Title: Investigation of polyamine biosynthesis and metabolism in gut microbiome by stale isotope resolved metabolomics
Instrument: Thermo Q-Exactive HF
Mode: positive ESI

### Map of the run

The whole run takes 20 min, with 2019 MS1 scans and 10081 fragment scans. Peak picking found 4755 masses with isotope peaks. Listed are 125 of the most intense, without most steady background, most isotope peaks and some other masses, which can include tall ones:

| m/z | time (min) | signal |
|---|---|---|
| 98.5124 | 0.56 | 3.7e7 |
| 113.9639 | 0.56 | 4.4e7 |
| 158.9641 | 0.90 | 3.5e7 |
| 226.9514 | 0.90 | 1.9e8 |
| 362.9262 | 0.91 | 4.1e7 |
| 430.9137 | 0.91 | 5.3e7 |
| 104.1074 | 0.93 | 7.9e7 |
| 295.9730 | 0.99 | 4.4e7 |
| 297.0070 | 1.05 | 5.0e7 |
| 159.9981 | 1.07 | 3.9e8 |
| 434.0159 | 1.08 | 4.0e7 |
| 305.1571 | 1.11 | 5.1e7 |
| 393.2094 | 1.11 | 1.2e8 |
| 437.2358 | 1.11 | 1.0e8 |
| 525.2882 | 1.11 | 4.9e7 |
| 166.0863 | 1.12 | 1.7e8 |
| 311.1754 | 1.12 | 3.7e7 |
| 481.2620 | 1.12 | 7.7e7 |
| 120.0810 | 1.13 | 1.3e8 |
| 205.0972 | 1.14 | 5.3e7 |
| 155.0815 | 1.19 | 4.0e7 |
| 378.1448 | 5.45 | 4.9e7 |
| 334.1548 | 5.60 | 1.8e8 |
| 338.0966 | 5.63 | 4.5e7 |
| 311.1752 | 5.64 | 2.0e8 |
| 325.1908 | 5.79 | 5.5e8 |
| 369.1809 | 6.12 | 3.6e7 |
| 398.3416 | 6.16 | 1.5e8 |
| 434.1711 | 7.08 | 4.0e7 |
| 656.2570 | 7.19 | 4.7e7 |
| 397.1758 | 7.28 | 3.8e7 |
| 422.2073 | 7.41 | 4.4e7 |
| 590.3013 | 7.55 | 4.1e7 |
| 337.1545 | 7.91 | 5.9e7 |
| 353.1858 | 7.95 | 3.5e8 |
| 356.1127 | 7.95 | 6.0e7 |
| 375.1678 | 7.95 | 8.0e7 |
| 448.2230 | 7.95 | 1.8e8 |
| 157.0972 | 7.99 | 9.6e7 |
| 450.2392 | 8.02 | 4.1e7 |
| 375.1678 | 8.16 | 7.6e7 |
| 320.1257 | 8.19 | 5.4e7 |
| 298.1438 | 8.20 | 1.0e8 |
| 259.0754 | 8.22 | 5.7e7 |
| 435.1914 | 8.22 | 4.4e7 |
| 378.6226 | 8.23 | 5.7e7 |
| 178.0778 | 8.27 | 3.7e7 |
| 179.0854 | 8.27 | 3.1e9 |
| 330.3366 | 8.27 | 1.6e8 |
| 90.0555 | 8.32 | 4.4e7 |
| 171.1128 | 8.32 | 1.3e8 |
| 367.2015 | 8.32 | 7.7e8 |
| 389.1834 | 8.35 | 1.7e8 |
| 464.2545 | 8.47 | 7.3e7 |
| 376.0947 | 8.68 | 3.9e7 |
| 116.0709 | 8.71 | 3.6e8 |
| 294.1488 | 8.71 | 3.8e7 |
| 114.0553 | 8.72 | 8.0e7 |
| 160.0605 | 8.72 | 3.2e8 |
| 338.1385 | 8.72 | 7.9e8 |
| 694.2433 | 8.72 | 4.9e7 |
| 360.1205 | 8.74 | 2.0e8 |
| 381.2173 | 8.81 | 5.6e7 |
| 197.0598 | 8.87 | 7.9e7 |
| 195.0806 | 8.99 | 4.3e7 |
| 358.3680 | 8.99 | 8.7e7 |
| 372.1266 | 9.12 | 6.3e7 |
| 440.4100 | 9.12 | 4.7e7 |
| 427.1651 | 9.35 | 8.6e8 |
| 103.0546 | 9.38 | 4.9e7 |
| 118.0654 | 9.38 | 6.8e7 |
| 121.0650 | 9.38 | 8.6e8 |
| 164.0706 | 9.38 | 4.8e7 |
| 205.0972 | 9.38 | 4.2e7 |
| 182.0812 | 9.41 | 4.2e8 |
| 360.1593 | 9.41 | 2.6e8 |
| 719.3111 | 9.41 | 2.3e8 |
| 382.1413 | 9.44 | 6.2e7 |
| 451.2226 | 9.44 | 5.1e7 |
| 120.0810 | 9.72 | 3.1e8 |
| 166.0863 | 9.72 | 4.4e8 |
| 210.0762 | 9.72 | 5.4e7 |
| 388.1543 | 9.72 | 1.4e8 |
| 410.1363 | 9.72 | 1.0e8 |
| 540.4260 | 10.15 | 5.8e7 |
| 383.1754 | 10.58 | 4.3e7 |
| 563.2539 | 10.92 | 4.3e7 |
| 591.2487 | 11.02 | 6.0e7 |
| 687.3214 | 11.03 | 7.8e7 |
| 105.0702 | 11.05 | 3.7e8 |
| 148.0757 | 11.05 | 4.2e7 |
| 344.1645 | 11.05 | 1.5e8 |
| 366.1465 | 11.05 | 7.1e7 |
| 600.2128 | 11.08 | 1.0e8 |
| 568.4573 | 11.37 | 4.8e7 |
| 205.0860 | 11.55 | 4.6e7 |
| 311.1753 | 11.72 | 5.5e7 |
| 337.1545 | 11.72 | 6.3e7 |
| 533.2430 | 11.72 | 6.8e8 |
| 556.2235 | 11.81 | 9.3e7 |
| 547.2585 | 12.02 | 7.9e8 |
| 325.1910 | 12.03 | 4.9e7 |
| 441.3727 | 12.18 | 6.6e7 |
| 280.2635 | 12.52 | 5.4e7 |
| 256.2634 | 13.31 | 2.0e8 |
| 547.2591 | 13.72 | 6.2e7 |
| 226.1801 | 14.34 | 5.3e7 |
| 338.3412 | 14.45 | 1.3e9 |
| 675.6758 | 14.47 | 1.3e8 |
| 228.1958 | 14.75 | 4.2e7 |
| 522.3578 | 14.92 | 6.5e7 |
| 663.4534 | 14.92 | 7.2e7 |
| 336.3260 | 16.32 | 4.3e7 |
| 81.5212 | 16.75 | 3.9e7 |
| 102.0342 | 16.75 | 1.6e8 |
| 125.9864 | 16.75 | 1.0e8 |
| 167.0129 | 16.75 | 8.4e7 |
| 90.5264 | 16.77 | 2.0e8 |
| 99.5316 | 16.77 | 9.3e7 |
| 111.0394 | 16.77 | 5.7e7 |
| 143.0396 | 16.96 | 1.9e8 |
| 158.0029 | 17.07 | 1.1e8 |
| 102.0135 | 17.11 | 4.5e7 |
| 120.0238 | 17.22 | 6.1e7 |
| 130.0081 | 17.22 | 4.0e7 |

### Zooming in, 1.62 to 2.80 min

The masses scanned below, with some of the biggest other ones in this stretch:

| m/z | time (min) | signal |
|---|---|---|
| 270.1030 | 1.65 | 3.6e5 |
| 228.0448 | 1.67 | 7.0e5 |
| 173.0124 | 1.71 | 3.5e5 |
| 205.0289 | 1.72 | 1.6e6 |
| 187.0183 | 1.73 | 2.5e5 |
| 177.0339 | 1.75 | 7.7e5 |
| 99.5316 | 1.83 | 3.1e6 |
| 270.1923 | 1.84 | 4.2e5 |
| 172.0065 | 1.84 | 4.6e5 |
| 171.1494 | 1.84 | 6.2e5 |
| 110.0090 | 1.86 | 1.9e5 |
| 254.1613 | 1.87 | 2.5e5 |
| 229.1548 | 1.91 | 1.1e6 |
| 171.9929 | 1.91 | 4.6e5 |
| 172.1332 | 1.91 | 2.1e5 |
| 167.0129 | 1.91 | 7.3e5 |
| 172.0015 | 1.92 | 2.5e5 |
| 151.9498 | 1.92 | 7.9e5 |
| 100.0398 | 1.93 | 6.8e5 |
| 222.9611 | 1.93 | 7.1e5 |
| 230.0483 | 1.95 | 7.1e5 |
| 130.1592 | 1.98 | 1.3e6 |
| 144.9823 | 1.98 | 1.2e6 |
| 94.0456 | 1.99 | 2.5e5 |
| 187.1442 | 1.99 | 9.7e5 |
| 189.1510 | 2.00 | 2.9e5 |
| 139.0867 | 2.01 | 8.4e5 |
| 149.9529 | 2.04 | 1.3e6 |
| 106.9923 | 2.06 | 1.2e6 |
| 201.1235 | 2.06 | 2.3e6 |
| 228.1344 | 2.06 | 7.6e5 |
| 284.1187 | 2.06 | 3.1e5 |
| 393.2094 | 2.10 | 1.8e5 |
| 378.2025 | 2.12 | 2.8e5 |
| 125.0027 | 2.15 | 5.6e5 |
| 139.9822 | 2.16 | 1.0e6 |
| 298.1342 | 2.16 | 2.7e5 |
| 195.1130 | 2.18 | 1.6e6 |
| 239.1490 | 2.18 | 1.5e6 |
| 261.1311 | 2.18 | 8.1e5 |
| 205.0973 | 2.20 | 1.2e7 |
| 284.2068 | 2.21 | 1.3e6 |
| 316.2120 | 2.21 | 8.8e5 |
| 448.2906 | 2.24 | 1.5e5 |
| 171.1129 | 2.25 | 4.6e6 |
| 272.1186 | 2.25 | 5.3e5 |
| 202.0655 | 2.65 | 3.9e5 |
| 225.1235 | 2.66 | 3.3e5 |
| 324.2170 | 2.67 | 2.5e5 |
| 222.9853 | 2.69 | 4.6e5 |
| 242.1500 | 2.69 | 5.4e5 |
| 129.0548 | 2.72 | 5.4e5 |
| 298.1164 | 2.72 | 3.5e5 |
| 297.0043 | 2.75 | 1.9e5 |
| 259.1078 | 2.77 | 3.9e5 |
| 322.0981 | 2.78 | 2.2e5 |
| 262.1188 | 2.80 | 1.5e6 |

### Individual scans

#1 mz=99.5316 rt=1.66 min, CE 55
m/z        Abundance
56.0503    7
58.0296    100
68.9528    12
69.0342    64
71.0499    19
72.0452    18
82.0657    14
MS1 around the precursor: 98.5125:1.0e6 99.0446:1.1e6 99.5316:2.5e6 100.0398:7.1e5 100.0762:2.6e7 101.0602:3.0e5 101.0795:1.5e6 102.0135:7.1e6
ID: Unknown. The spectrum may be mixed.

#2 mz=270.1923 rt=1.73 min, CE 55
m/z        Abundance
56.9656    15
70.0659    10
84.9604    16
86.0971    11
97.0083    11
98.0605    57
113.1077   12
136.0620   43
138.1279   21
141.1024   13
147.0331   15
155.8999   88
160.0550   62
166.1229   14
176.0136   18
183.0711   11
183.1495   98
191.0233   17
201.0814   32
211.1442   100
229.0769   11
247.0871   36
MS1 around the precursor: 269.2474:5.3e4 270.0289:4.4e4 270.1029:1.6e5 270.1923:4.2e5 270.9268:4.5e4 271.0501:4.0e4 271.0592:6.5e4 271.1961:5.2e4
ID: Best ion formula, uncertain: C12H24N5O2+. This scan alone may not settle the call. (p = 0.73).
Peaks:
- 70.0659 C4H8N+
- 86.0971 C5H12N+
- 98.0605 C5H8NO+
- 113.1077 C6H13N2+
- 136.0620 C5H6N5+
- 138.1279 C9H16N+
- 141.1024 C7H13N2O+
- 166.1229 C10H16NO+
- 183.1495 C10H19N2O+ loss of C2H5N3O
- 211.1442 C11H19N2O2+ loss of CH5N3
Chance of each structure for C12H23N5O2 [M+H]+:
- cyclo(L-Leu-Arg), CC(C)CC1NC(=O)C(CCCNC(=N)N)NC1=O: 24%
- CCC(C)C1NC(=O)C(CCCNC(=N)N)NC1=O (in silico): 3%
- not listed: 73%

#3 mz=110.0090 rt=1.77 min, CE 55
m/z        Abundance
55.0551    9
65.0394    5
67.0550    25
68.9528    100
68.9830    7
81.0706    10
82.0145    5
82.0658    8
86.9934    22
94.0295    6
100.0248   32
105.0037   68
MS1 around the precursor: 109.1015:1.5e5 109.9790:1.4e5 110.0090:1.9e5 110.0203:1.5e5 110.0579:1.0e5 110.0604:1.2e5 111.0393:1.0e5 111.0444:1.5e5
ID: No annotation. The spectrum may be mixed.

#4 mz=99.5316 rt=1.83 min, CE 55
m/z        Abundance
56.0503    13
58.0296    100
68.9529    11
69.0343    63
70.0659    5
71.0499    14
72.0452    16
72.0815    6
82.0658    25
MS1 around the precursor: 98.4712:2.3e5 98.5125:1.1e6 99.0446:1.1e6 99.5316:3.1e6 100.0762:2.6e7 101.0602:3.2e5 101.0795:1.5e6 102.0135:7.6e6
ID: Unknown. The spectrum may be mixed.

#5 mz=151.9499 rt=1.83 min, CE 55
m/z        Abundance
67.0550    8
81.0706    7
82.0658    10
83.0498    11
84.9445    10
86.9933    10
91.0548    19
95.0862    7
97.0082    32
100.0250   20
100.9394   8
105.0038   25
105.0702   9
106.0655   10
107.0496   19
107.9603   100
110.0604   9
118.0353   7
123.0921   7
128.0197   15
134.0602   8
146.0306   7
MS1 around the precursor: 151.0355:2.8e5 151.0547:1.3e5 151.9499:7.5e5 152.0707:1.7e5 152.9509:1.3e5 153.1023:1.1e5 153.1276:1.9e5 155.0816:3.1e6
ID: Precursor loses CO2 to 107.9603.

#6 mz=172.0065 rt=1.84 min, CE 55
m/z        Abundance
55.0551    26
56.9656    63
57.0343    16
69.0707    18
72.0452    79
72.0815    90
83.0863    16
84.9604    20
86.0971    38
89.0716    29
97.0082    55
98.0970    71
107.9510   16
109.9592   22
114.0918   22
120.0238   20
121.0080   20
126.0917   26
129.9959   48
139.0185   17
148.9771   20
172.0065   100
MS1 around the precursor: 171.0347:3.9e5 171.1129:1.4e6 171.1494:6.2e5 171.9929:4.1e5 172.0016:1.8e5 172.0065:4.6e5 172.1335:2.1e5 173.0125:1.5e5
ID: Precursor loses C2H2O to 129.9959. The spectrum may be mixed.

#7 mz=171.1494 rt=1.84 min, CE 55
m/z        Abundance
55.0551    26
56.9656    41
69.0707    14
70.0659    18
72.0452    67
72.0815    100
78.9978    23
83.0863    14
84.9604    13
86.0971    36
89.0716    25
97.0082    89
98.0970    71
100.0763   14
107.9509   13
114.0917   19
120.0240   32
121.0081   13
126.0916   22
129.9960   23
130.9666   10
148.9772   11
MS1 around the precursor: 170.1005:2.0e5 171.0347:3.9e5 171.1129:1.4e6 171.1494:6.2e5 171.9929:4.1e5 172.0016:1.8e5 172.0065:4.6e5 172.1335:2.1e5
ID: Likely formula C9H18N2O ([M+H]+, ion C9H19N2O+). (p = 0.87) The spectrum may be mixed.
Peaks:
- 55.0551 C4H7+
- 69.0707 C5H9+
- 70.0659 C4H8N+
- 72.0452 C3H6NO+ loss of C6H13N
- 72.0815 C4H10N+ loss of C5H9NO
- 83.0863 C6H11+ loss of C3H8N2O
- 86.0971 C5H12N+ loss of C4H7NO
- 89.0716 C3H9N2O+ loss of C6H10
- 98.0970 C6H12N+ loss of C3H7NO
- 100.0763 C5H10NO+ loss of C4H9N
- 114.0917 C6H12NO+ loss of C3H7N
- 126.0916 C7H12NO+ loss of C2H7N

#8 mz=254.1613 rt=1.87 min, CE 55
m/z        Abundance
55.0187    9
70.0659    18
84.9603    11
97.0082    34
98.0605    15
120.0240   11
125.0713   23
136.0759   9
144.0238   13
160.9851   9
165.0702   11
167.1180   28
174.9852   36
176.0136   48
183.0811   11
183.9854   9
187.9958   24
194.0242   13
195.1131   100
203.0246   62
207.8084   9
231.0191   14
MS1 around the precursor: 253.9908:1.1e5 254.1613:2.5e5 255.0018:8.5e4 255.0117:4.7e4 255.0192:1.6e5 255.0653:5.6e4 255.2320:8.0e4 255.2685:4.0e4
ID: Best ion formula, uncertain: C11H20N5O2+. The call may need more than this one scan. Much of the strong signal is not assigned to this ion.

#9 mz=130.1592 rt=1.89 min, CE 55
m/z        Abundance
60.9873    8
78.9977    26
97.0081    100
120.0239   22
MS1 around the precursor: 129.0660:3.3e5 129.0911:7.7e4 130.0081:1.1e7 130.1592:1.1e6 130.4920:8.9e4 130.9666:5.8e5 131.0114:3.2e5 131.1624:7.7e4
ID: Best ion formula, uncertain: C8H20N+. Much of the strong signal is not assigned to this ion. The spectrum may be mixed.

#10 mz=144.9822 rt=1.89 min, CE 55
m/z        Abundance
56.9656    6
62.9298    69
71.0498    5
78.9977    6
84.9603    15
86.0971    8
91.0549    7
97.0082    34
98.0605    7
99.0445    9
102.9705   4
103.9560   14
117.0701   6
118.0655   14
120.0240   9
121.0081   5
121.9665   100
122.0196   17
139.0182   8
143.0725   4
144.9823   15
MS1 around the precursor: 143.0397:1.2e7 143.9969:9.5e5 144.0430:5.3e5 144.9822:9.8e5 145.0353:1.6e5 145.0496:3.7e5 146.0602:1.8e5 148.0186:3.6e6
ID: Reads as inorganic or metal-containing ion. (p = 0.80)

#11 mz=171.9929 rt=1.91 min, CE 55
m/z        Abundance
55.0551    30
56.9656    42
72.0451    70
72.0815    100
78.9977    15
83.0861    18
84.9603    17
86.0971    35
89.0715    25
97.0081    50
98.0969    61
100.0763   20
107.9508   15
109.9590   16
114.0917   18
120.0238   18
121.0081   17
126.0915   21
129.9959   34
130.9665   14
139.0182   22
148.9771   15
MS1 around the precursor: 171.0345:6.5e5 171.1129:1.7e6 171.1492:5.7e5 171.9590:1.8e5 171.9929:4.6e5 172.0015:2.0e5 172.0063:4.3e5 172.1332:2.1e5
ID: Unknown. The spectrum may be mixed.

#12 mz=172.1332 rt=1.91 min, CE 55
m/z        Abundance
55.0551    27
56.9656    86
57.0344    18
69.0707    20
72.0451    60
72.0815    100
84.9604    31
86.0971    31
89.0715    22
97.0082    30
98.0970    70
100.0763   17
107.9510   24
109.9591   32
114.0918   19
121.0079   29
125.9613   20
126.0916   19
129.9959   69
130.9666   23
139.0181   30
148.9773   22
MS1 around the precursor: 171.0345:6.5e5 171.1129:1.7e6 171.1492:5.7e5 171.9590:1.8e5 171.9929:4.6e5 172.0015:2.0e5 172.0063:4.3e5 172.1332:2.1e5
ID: Likely formula C9H17NO2 ([M+H]+, ion C9H18NO2+). The spectrum may be mixed.

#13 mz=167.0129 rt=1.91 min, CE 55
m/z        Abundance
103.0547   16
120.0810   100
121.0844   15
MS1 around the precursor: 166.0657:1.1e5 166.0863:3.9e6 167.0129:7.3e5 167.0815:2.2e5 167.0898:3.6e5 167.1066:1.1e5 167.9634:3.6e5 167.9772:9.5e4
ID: Not annotated. The spectrum may be mixed.

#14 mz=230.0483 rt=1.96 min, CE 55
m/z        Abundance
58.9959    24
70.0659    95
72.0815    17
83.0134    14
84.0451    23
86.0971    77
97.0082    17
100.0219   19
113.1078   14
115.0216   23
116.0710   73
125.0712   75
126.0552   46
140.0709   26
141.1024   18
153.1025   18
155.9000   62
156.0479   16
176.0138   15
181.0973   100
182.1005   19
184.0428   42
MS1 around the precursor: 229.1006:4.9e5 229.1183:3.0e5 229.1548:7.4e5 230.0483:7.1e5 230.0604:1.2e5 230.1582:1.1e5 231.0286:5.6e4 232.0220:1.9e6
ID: Best ion formula, uncertain: C9H12NO4S+. The call may need more than this one scan.

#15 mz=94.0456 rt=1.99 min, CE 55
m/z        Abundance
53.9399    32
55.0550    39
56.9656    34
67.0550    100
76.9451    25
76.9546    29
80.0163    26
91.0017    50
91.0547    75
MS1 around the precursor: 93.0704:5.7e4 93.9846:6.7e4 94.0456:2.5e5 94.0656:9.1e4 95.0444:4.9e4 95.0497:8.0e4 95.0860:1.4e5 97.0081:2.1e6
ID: No confident match or formula.

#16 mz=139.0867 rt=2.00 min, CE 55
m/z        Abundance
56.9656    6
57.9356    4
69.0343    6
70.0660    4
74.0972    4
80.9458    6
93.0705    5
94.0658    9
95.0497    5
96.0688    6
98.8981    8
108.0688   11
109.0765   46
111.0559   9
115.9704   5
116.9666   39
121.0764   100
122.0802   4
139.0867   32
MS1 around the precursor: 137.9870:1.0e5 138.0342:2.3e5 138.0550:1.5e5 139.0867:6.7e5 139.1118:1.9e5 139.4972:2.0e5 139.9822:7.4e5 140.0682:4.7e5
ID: Likely formula C7H10N2O ([M+H]+, ion C7H11N2O+). (p = 0.87) The spectrum may be mixed.
Peaks:
- 69.0343 C4H5O+ loss of C3H6N2
- 70.0660 C4H8N+ loss of C3H3NO
- 94.0658 C6H8N+ loss of CH3NO
- 95.0497 C6H7O+ loss of CH4N2
- 108.0688 C6H8N2+•
- 109.0765 C6H9N2+ loss of CH2O
- 111.0559 C5H7N2O+ loss of C2H4
- 121.0764 C7H9N2+ loss of H2O
- 139.0867 C7H11N2O+ (precursor)
Chance of each structure for C7H10N2O [M+H]+:
- 2-(3-methylpyrazin-2-yl)ethanol, Cc1nccnc1CCO: 23%
- 2-(6-methylpyrazin-2-yl)ethanol, Cc1cncc(CCO)n1: 21%
- 2-(5-methylpyrazin-2-yl)ethanol, Cc1cnc(CCO)cn1: 5%
- 3-(2-methyl-1H-imidazol-5-yl)prop-2-en-1-ol, Cc1ncc(C=CCO)[nH]1: 3%
- not listed: 48%

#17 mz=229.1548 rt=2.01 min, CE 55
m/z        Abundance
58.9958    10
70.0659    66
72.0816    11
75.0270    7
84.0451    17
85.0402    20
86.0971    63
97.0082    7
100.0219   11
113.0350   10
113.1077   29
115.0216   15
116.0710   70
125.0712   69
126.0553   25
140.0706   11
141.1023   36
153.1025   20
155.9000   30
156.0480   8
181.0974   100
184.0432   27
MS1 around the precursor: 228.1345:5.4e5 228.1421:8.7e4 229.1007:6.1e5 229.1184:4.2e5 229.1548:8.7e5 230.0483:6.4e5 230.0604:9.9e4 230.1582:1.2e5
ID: Best ion formula, uncertain: C11H21N2O3+. (p = 0.82) Class: Carboxylic acids and derivatives. The spectrum may be mixed.
Peaks:
- 70.0659 C4H8N+
- 72.0816 C4H10N+
- 84.0451 C4H6NO+
- 85.0402 C3H5N2O+
- 86.0971 C5H12N+
- 113.0350 C4H5N2O2+
- 113.1077 C6H13N2+
- 116.0710 C5H10NO2+
- 125.0712 C6H9N2O+
- 126.0553 C6H8NO2+
- 140.0706 C7H10NO2+ loss of C4H11NO
- 141.1023 C7H13N2O+ loss of C4H8O2
- 153.1025 C8H13N2O+ loss of C3H8O2
- 181.0974 C9H13N2O2+
Chance of each structure for C11H20N2O3 [M+H]+:
- Leucylproline, CC(C)CC(N)C(=O)N1CCCC1C(=O)O: 20%
- H-Ile-Pro-OH, CCC(C)C(N)C(=O)N1CCCC1C(=O)O: 17%
- not listed: 63%

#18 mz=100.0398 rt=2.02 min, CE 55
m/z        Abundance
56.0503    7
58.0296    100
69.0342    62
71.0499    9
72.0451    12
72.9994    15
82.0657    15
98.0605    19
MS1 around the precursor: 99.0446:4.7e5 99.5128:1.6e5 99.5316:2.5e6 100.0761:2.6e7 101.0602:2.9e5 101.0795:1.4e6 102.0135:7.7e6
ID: Best ion formula, uncertain: C4H6NO2+. (p = 0.63) The spectrum may be mixed.
Peaks:
- 56.0503 C3H6N+ loss of CO2
- 58.0296 C2H4NO+ loss of C2H2O
- 72.0451 C3H6NO+ loss of CO

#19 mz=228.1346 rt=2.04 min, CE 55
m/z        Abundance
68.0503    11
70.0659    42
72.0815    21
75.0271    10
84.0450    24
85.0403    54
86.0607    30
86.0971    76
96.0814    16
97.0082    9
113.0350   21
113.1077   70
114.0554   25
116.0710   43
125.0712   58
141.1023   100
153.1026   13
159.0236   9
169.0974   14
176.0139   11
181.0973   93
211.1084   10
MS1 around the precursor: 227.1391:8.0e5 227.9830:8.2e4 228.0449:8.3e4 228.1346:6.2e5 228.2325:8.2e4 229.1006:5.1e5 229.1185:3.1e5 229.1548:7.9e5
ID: Best ion formula, uncertain: C10H18N3O3+. (p = 0.76). Class: Carboxylic acids and derivatives.
Peaks:
- 68.0503 C4H6N+
- 70.0659 C4H8N+
- 72.0815 C4H10N+
- 84.0450 C4H6NO+
- 85.0403 C3H5N2O+
- 86.0607 C4H8NO+
- 86.0971 C5H12N+
- 96.0814 C6H10N+
- 113.0350 C4H5N2O2+
- 113.1077 C6H13N2+
- 114.0554 C5H8NO2+
- 116.0710 C5H10NO2+
- 125.0712 C6H9N2O+
- 141.1023 C7H13N2O+ loss of C3H5NO2
- 153.1026 C8H13N2O+ loss of C2H5NO2
- 169.0974 C8H13N2O2+ loss of C2H5NO
- 181.0973 C9H13N2O2+ loss of CH5NO
- 211.1084 C10H15N2O3+ loss of NH3

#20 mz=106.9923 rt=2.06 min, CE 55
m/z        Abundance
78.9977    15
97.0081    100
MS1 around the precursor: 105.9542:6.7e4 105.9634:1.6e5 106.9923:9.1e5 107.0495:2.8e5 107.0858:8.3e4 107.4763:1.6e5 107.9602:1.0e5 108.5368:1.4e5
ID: Reads as aluminium adduct ion (AlCH4O4+). (p = 0.80)

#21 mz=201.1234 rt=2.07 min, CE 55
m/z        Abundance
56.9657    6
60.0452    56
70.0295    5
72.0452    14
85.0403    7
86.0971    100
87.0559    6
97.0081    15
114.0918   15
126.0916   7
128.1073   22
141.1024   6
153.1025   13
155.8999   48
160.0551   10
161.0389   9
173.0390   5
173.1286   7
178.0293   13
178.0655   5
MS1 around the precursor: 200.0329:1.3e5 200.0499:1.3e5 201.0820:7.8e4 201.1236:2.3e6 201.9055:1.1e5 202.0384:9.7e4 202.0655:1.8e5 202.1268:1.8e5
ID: Likely formula C9H16N2O3 ([M+H]+, ion C9H17N2O3+). (p = 0.76).
Peaks:
- 60.0452 C2H6NO+
- 70.0295 C3H4NO+
- 72.0452 C3H6NO+
- 85.0403 C3H5N2O+
- 86.0971 C5H12N+
- 87.0559 C3H7N2O+
- 114.0918 C6H12NO+ loss of C3H5NO2
- 126.0916 C7H12NO+ loss of C2H5NO2
- 128.1073 C7H14NO+ loss of C2H3NO2
- 141.1024 C7H13N2O+ loss of C2H4O2
- 153.1025 C8H13N2O+ loss of CH4O2
- 173.1286 C8H17N2O2+ loss of CO
Chance of each structure for C9H16N2O3 [M+H]+:
- CC(C)CC1N=C(O)C(CO)N=C1O: 43%
- Cyclo-(Ile-Ser), CCC(C)C1NC(=O)C(CO)NC1=O: 5%
- not listed: 52%

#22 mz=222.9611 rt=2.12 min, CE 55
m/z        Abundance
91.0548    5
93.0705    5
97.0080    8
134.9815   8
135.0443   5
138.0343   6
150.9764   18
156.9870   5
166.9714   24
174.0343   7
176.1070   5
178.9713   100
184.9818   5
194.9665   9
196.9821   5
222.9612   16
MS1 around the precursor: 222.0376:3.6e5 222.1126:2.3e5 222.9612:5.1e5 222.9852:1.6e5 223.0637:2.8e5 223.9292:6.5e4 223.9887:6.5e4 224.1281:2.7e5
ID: Reads as inorganic or metal-containing ion. (p = 0.80) The spectrum may be mixed.

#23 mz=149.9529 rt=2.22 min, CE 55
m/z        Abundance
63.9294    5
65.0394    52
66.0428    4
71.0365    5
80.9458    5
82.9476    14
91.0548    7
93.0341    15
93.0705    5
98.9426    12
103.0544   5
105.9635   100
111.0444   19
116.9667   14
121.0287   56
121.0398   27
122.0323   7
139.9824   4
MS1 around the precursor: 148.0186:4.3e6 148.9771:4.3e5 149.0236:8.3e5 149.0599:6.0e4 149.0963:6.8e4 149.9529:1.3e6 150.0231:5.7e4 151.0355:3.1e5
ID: Precursor loses CO2 to 105.9635.

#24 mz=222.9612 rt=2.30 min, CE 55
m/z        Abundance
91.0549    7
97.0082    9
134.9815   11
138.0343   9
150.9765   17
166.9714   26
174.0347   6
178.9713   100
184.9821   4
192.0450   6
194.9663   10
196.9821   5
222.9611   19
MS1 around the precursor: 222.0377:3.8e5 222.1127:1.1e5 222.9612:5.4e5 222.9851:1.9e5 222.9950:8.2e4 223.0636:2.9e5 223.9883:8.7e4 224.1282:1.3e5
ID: Reads as inorganic or metal-containing ion. (p = 0.80) The spectrum may be mixed.

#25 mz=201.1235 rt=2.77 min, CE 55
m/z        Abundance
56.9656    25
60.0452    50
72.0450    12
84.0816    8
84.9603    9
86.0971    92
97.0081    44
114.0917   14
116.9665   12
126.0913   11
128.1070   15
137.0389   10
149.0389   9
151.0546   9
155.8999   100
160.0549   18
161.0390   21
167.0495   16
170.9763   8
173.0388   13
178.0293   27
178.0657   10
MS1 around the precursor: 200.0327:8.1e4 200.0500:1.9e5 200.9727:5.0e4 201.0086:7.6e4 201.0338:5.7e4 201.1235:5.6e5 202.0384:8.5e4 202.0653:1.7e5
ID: Likely formula C9H16N2O3 ([M+H]+, ion C9H17N2O3+). Much of the strong signal is not assigned to this ion.

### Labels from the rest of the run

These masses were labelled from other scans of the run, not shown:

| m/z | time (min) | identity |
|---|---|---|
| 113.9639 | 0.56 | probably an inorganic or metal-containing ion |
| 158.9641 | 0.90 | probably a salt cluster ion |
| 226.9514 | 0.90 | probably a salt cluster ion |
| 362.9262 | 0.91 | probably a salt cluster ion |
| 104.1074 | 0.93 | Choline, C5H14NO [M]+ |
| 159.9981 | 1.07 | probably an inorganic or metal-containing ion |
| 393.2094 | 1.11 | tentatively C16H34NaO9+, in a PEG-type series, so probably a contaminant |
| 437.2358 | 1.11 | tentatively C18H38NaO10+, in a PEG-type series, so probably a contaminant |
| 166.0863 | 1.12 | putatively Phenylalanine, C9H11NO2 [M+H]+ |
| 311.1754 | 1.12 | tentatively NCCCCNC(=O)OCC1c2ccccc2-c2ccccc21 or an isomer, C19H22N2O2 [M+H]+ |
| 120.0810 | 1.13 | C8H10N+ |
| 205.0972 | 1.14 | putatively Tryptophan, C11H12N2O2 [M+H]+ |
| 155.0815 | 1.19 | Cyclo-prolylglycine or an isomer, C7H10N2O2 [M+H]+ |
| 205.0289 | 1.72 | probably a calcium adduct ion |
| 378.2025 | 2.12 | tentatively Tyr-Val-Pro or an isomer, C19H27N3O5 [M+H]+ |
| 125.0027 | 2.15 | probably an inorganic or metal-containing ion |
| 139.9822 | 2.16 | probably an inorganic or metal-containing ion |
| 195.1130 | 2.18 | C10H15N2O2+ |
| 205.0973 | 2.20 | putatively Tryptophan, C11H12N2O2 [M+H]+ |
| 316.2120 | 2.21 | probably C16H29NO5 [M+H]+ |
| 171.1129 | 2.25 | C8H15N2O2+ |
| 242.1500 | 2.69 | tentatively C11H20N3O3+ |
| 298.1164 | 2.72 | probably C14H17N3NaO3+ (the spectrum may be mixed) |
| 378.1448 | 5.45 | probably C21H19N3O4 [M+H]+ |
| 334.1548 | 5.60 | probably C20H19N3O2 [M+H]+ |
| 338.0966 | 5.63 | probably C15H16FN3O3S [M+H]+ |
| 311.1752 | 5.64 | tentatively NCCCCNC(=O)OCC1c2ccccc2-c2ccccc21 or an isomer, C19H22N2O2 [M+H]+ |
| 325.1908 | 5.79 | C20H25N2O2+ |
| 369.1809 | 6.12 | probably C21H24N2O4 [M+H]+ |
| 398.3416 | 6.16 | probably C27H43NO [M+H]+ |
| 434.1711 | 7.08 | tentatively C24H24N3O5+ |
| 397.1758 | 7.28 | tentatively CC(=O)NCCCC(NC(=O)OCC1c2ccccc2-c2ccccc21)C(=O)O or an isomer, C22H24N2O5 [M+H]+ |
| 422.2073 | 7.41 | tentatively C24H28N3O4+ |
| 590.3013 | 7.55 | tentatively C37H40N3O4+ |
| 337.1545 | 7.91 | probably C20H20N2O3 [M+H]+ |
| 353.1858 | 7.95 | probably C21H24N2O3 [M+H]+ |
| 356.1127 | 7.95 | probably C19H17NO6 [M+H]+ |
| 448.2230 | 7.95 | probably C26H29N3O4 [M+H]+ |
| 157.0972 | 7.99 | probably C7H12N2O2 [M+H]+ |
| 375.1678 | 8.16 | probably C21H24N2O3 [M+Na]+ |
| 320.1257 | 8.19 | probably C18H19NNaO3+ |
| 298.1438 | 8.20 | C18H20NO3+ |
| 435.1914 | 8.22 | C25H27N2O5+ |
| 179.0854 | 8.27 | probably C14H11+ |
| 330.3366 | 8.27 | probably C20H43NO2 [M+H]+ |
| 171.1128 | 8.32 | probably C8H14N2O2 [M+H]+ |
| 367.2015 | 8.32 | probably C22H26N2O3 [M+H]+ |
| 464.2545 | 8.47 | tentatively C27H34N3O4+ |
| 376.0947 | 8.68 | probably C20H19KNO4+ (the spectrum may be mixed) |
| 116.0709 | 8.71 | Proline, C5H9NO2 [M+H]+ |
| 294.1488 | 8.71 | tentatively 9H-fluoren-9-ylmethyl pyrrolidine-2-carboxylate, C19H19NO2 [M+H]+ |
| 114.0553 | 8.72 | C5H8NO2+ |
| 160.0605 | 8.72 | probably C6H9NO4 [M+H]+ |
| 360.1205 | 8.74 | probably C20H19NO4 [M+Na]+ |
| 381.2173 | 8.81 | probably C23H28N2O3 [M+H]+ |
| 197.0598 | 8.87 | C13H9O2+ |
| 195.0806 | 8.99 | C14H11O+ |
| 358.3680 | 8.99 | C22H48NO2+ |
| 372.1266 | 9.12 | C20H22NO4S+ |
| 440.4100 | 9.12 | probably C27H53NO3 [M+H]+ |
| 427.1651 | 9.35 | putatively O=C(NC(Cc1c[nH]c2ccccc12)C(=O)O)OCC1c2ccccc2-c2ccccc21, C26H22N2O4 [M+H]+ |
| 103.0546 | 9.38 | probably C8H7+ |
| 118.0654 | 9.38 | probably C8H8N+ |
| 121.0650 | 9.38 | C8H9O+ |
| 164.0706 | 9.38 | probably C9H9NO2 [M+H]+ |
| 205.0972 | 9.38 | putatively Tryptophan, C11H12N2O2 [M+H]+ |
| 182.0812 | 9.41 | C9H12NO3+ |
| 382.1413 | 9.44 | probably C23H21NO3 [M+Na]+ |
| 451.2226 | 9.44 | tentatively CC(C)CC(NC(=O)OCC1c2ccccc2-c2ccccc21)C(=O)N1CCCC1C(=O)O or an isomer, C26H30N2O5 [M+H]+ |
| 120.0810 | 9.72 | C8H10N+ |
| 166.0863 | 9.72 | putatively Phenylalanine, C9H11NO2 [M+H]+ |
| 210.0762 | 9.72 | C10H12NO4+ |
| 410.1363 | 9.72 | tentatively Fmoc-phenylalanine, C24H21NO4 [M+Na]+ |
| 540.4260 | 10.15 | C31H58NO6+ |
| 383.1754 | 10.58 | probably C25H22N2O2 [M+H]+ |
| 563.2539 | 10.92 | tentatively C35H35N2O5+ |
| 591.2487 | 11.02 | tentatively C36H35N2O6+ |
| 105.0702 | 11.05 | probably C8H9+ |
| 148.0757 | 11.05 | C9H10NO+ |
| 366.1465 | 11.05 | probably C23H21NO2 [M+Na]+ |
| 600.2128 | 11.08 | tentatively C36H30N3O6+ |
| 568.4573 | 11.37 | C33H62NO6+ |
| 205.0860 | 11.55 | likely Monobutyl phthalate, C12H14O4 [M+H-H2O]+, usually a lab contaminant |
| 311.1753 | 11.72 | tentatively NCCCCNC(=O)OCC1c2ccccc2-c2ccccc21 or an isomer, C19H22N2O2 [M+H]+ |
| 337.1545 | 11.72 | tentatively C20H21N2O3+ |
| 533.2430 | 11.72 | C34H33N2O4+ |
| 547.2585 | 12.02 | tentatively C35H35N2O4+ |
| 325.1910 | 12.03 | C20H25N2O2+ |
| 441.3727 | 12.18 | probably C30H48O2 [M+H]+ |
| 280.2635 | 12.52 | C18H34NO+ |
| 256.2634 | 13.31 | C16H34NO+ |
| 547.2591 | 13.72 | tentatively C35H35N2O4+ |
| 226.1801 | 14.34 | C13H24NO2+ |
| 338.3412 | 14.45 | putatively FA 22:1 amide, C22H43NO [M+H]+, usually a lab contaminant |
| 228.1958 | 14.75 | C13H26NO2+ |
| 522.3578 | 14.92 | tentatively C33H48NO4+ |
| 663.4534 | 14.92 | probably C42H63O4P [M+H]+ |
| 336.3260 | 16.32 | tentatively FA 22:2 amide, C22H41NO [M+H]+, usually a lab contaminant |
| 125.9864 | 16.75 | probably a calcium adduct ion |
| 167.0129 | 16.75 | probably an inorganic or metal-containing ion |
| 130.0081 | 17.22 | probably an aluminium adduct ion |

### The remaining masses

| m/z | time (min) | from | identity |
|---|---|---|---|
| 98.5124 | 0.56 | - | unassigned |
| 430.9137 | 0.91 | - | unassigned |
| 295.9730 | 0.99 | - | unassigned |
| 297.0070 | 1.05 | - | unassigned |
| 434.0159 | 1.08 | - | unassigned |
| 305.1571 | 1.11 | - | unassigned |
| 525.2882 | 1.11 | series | probably a PEG-type polymer or detergent, one of a series with steps of C2H4O |
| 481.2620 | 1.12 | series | probably a PEG-type polymer or detergent, one of a series with steps of C2H4O |
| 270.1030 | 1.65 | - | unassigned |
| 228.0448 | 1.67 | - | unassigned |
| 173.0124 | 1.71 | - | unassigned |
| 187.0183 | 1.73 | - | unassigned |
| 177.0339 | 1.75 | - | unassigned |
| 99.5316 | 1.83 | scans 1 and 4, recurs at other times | unassigned (perhaps background, or a peak's tail) |
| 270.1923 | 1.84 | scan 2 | tentatively C12H24N5O2+ |
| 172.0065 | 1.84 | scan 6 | unassigned |
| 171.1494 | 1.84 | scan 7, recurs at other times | probably C9H18N2O [M+H]+ (the spectrum may be mixed) (perhaps background, or a peak's tail) |
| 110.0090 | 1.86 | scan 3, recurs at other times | unassigned (perhaps background, or a peak's tail) |
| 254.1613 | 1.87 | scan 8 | tentatively C11H20N5O2+ (the spectrum may be mixed) |
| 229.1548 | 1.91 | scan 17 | tentatively C11H21N2O3+ (the spectrum may be mixed) |
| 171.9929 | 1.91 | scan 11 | unassigned |
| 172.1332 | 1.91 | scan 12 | probably C9H17NO2 [M+H]+ (the spectrum may be mixed) |
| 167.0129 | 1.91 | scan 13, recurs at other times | unassigned (perhaps background, or a peak's tail) |
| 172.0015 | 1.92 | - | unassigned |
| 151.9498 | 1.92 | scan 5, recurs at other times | unassigned (perhaps background, or a peak's tail) |
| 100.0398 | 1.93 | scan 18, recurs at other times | tentatively C4H6NO2+ (the spectrum may be mixed) (perhaps background, or a peak's tail) |
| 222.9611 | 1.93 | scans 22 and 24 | probably an inorganic or metal-containing ion |
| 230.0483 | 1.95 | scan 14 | tentatively C9H12NO4S+ |
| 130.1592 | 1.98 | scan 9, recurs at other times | tentatively C8H20N+ (the spectrum may be mixed) (perhaps background, or a peak's tail) |
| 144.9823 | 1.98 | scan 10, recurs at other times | probably an inorganic or metal-containing ion (perhaps background, or a peak's tail) |
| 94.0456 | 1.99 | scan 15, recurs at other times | unassigned (perhaps background, or a peak's tail) |
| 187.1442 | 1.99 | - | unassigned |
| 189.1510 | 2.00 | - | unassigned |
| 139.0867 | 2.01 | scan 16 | probably C7H10N2O [M+H]+ (the spectrum may be mixed) |
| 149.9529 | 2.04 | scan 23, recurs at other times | unassigned (perhaps background, or a peak's tail) |
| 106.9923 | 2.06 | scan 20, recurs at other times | probably an aluminium adduct ion (perhaps background, or a peak's tail) |
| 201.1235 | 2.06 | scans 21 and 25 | probably C9H16N2O3 [M+H]+ |
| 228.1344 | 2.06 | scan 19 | tentatively C10H18N3O3+ |
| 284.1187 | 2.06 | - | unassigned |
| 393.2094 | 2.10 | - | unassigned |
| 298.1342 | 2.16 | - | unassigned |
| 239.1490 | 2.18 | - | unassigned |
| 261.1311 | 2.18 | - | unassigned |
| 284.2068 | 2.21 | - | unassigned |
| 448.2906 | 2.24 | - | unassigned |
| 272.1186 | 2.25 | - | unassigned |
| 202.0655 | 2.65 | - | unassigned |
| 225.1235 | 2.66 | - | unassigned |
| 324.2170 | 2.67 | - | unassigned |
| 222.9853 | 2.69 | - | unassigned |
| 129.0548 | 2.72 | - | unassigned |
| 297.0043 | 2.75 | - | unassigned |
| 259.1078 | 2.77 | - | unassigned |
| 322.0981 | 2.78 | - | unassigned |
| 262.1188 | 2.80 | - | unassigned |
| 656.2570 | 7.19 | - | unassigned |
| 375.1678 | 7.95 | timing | probably [M+Na]+ of the molecule that gives 353.1858 (C21H24N2O3) |
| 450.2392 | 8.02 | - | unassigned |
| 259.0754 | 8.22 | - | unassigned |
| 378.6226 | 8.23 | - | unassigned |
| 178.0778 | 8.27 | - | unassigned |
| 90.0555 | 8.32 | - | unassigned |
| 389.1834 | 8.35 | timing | probably [M+Na]+ of the molecule that gives 367.2015 (C22H26N2O3) |
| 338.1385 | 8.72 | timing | probably [M+H]+ of the molecule that gives 360.1205 (C20H19NO4) |
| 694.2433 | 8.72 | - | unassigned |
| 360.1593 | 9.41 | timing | probably [M+H]+ of the molecule that gives 382.1413 (C23H21NO3) |
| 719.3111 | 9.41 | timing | probably [2M+H]+ of the molecule that gives 382.1413 (C23H21NO3) |
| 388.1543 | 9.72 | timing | probably [M+H]+ of the molecule that gives 410.1363 (tentatively Fmoc-phenylalanine) |
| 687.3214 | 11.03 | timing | probably [2M+H]+ of the molecule that gives 366.1465 (C23H21NO2) |
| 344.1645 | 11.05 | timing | probably [M+H]+ of the molecule that gives 366.1465 (C23H21NO2) |
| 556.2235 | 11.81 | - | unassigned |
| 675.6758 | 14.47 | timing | probably [2M+H]+ of the molecule that gives 338.3412 (putatively FA 22:1 amide), usually a lab contaminant |
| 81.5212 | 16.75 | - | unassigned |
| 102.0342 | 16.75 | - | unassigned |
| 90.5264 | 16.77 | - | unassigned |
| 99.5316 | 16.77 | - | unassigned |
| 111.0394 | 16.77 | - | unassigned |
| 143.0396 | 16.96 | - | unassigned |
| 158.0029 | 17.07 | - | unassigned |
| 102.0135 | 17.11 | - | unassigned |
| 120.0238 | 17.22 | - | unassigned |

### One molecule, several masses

- At 7.95 min, 2 masses probably come from one molecule, C21H24N2O3: 353.1858 [M+H]+ and 375.1678 [M+Na]+.
- At 8.32 min, 2 masses probably come from one molecule, C22H26N2O3: 367.2015 [M+H]+ and 389.1834 [M+Na]+.
- At 8.74 min, 2 masses probably come from one molecule, C20H19NO4: 360.1205 [M+Na]+ and 338.1385 [M+H]+.
- At 9.44 min, 3 masses probably come from one molecule, C23H21NO3: 382.1413 [M+Na]+, 360.1593 [M+H]+ and 719.3111 [2M+H]+.
- At 9.72 min, 2 masses probably come from one molecule, tentatively Fmoc-phenylalanine (C24H21NO4): 410.1363 [M+Na]+ and 388.1543 [M+H]+.
- At 11.05 min, 3 masses probably come from one molecule, C23H21NO2: 366.1465 [M+Na]+, 344.1645 [M+H]+ and 687.3214 [2M+H]+.
- At 14.45 min, 2 masses probably come from one molecule, putatively FA 22:1 amide (C22H43NO), usually a lab contaminant: 338.3412 [M+H]+ and 675.6758 [2M+H]+.